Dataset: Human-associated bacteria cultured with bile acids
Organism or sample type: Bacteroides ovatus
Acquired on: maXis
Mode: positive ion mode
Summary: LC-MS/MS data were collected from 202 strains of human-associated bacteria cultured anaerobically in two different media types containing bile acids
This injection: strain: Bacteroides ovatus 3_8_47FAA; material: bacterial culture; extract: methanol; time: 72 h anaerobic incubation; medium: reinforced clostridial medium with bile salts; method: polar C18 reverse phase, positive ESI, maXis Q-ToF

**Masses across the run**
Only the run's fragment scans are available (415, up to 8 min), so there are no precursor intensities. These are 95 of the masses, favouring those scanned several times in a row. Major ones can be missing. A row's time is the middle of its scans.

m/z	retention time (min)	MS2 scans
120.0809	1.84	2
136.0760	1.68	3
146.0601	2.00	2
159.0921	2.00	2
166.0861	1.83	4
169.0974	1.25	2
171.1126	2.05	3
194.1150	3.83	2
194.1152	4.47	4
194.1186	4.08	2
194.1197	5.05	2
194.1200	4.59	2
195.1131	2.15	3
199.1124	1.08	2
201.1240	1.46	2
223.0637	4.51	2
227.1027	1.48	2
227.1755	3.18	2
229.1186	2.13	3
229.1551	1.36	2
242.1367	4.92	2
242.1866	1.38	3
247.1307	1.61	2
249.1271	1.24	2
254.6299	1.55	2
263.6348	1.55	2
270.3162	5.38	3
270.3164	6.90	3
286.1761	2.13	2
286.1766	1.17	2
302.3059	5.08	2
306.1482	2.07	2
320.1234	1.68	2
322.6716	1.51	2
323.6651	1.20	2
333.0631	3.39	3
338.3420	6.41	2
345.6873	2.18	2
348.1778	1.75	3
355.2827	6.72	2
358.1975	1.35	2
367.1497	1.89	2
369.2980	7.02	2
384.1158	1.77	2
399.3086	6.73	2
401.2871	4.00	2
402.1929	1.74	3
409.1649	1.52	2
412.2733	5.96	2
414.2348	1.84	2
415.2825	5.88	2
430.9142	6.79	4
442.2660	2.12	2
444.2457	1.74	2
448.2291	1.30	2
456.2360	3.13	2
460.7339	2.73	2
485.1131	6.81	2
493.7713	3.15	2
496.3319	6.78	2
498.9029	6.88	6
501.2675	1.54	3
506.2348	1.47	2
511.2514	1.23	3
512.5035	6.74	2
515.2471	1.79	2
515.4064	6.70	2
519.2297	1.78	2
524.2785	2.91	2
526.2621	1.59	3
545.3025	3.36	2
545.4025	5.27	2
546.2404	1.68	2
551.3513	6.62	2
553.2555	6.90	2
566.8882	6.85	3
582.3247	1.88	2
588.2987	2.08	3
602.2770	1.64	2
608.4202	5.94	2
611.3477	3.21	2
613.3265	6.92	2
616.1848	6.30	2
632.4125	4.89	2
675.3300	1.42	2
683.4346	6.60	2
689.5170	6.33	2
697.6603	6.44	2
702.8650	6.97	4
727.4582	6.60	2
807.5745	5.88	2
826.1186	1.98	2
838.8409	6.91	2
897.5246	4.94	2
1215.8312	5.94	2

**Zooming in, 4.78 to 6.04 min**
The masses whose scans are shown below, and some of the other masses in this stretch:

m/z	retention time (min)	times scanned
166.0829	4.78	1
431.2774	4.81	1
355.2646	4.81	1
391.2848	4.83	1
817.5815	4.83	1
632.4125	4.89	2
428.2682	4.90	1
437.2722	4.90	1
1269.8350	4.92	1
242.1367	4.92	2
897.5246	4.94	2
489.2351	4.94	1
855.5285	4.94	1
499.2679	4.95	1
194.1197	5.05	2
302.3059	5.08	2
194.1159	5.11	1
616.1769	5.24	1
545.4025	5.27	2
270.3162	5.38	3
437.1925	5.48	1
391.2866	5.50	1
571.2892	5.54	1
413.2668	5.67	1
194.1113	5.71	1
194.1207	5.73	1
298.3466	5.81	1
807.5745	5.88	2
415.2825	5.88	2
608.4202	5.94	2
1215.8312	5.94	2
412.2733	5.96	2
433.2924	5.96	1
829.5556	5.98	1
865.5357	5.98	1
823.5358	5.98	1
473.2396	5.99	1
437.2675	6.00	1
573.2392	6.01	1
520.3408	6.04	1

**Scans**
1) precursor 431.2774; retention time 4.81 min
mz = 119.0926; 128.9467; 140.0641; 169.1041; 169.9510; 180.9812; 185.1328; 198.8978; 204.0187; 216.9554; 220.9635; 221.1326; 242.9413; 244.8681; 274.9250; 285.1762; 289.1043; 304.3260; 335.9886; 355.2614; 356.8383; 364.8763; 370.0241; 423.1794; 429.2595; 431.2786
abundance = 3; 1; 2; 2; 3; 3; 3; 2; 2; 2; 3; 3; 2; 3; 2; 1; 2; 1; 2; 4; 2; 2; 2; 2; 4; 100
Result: Ion formula C24H40NaO5+; adduct and structure open. This scan alone may not settle the call.

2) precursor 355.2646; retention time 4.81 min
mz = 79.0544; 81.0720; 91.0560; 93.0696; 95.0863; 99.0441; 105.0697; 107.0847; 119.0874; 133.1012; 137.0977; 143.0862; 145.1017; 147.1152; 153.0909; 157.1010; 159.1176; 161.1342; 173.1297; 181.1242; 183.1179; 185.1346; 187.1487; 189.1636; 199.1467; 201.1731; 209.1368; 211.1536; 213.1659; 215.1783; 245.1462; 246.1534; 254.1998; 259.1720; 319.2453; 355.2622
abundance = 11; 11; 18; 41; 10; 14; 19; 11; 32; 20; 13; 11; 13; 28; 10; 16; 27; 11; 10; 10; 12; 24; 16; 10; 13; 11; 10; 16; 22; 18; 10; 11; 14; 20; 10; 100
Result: Ion formula C24H35O2+; adduct and structure open. This scan alone may not settle the call.

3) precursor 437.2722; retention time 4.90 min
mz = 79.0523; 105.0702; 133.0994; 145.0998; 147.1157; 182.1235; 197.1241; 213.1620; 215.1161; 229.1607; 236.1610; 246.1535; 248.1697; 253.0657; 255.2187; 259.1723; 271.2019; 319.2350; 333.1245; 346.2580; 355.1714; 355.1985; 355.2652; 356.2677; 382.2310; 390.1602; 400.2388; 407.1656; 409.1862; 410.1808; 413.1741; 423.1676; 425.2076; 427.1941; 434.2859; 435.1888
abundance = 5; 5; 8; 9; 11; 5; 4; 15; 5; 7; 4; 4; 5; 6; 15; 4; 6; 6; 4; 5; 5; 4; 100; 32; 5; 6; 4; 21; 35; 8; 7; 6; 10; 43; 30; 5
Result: Tentative composition C25H41O4S+. This scan alone may not settle the call.

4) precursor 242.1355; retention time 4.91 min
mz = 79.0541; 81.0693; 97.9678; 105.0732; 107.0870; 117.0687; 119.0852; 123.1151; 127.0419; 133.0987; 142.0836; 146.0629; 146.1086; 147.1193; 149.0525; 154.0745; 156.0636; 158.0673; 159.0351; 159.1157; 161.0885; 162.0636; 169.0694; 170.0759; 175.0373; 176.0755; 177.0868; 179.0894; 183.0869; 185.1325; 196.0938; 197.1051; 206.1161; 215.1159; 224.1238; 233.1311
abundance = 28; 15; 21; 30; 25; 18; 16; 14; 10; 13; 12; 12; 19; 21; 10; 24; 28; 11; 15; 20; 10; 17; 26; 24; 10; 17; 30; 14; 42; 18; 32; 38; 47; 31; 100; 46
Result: Mass differences fit H2O to 224.1238, C2H6O to 196.0938.

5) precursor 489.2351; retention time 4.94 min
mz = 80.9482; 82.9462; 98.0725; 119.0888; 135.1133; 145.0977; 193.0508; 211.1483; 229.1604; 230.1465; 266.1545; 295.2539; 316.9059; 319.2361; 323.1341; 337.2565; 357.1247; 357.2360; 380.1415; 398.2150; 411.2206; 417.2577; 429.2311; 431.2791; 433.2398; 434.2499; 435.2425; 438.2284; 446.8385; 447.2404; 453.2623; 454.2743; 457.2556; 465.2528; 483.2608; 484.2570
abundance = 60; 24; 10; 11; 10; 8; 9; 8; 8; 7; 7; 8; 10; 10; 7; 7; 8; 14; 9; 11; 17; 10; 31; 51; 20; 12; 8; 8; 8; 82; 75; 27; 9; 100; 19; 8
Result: No annotation.

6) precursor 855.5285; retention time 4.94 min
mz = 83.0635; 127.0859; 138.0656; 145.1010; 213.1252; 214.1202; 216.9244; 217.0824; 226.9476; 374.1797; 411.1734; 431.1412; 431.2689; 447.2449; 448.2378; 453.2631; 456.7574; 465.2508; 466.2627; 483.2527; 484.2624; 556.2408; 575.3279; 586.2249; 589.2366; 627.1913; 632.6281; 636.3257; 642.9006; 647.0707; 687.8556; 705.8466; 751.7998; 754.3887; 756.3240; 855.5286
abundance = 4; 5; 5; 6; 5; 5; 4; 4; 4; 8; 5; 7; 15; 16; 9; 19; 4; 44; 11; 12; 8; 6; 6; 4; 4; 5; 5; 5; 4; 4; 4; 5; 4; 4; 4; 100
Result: Small ions: 145.1010 C11H13+, 138.0656 C6H8N3O+.

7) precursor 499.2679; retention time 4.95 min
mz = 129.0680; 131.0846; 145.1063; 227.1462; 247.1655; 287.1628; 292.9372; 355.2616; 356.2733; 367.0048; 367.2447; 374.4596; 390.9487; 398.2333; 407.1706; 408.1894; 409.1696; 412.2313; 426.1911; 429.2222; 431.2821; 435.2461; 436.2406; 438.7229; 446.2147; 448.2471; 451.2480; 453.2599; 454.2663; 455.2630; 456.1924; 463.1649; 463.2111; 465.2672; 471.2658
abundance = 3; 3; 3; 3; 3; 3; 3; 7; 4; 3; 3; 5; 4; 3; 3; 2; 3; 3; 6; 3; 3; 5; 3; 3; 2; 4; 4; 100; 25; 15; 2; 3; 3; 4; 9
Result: Tentative composition C27H40NaO7+. This scan alone may not settle the call.
Fragment ions:
454.2663 C26H39NaO5+•
453.2599 C26H38NaO5+ (loss of CH2O2)

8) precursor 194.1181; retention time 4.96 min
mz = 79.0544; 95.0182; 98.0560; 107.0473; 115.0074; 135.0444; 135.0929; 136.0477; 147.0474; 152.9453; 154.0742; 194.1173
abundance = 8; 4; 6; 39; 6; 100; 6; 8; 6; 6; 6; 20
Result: Ion formula C11H16NO2+; adduct and structure open. This scan alone may not settle the call.
Fragment ions:
194.1173 C11H16NO2+ (precursor)
135.0444 C8H7O2+ (loss of C3H9N)
79.0544 C6H7+ (loss of C5H9NO2)

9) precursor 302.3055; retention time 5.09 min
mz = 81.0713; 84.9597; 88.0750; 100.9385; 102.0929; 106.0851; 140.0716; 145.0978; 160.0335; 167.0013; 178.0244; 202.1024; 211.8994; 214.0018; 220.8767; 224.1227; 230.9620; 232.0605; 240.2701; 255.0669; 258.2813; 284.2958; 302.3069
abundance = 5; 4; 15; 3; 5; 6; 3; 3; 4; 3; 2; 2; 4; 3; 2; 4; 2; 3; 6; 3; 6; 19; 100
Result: Ion formula C18H40NO2+; adduct and structure open.

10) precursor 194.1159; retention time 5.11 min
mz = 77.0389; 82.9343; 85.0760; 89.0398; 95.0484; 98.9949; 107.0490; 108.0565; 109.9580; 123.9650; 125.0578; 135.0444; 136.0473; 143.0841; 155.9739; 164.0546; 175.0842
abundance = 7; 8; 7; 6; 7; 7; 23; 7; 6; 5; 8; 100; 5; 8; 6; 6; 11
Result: Small ions: 85.0760 C4H9N2+.

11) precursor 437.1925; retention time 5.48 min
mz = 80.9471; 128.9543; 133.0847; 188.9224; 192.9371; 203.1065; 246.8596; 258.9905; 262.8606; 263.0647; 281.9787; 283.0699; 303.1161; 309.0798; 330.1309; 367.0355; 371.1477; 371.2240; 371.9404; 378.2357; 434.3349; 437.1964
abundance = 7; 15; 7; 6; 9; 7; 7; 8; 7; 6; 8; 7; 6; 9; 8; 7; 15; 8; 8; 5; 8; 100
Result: Tentative composition C24H30NaO6+. This scan alone may not settle the call.

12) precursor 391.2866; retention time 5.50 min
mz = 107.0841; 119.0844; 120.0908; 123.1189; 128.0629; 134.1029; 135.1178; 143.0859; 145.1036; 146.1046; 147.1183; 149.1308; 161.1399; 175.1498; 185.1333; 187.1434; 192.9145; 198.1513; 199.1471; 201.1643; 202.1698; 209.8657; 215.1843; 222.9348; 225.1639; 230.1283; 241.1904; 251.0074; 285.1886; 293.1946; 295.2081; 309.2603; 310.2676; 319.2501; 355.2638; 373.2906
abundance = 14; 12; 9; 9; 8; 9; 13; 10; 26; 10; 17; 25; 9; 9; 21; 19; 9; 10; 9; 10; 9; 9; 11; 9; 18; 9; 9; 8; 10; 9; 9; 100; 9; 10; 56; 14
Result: Tentative composition C24H39O4+.

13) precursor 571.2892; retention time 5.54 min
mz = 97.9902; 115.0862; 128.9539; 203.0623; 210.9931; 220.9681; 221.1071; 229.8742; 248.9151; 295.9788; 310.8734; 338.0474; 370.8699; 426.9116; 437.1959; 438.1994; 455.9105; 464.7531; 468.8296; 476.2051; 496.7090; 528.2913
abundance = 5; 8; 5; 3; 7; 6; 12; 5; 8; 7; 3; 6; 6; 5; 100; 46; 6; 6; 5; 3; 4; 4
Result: Tentative composition C32H43O9+. This scan alone may not settle the call.
Fragment ions:
437.1959 C26H29O6+ (loss of C6H14O3)

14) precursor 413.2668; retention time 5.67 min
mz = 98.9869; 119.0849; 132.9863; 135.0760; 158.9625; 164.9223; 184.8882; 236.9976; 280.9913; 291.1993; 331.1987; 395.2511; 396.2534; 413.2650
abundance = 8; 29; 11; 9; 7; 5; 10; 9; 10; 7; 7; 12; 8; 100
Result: Tentative composition C24H38NaO4+. This scan alone may not settle the call.

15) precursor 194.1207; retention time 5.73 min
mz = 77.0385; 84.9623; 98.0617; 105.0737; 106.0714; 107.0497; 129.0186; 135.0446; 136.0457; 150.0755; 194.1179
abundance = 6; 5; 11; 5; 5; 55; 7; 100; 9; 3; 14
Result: No confident match or formula.

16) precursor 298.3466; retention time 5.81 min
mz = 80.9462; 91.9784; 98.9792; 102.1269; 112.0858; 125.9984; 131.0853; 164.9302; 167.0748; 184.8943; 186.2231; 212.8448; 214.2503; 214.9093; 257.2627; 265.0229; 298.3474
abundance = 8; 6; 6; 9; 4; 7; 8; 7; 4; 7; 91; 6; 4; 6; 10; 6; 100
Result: Tentative composition C20H44N+.

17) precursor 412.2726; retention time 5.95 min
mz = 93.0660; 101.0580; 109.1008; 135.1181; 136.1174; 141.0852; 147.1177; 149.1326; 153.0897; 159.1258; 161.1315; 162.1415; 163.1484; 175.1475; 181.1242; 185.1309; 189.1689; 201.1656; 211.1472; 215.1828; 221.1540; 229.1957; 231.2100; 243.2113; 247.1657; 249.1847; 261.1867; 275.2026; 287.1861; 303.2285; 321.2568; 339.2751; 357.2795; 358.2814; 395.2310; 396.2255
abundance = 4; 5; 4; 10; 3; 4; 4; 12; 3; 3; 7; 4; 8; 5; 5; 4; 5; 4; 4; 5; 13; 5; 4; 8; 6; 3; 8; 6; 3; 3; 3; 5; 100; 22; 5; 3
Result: Small ions: 163.1484 C12H19+, 161.1315 C12H17+, 149.1326 C11H17+.

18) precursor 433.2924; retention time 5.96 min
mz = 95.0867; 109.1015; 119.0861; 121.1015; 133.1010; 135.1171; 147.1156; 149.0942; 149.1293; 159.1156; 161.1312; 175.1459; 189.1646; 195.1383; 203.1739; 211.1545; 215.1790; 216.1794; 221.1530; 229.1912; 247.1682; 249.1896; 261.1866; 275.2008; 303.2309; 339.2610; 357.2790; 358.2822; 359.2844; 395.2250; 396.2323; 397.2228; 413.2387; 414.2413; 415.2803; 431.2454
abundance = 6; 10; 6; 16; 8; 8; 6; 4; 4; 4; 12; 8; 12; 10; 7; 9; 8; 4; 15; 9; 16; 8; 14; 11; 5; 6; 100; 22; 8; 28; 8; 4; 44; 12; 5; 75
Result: Ion formula C24H42NaO5+; adduct and structure open. This ion alone may not settle the call.

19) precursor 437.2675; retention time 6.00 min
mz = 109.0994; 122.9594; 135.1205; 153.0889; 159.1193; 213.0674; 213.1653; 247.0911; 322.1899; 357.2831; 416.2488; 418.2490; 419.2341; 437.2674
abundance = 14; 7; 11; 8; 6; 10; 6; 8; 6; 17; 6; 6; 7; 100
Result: Tentative composition C26H38NaO4+. This scan alone may not settle the call.

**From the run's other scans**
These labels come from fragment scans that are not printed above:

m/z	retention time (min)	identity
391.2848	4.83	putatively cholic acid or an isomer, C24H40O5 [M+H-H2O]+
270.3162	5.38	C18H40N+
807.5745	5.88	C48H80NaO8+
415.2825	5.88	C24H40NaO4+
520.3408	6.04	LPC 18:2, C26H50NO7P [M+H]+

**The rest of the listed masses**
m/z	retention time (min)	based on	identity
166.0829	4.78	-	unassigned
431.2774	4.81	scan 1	probably C24H40NaO5+
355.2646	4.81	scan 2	probably C24H35O2+
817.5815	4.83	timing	probably [2M+H]+ of the molecule that gives 391.2848 (putatively cholic acid or an isomer)
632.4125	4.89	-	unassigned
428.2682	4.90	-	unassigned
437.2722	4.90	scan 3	tentatively C25H41O4S+
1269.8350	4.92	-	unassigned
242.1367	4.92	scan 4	unassigned
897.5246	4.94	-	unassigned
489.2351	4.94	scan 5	unassigned
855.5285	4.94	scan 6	unassigned
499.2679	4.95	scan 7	tentatively C27H40NaO7+
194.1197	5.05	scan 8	probably C11H16NO2+
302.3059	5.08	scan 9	probably C18H40NO2+
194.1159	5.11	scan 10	unassigned
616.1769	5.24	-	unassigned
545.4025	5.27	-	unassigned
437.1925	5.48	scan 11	tentatively C24H30NaO6+
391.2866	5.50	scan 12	tentatively C24H39O4+
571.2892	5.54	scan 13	tentatively C32H43O9+
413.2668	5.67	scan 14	tentatively C24H38NaO4+
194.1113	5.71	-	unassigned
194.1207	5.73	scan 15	unassigned
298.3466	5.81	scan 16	tentatively C20H44N+
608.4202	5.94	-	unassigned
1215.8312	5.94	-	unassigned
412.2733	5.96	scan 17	unassigned
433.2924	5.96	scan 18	probably C24H42NaO5+
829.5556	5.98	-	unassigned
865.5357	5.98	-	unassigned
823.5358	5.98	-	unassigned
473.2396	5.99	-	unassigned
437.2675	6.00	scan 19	tentatively C26H38NaO4+
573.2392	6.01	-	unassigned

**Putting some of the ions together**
- At 4.83 min, 2 masses probably come from one molecule, putatively cholic acid or an isomer (C24H40O5): 391.2848 [M+H-H2O]+ and 817.5815 [2M+H]+.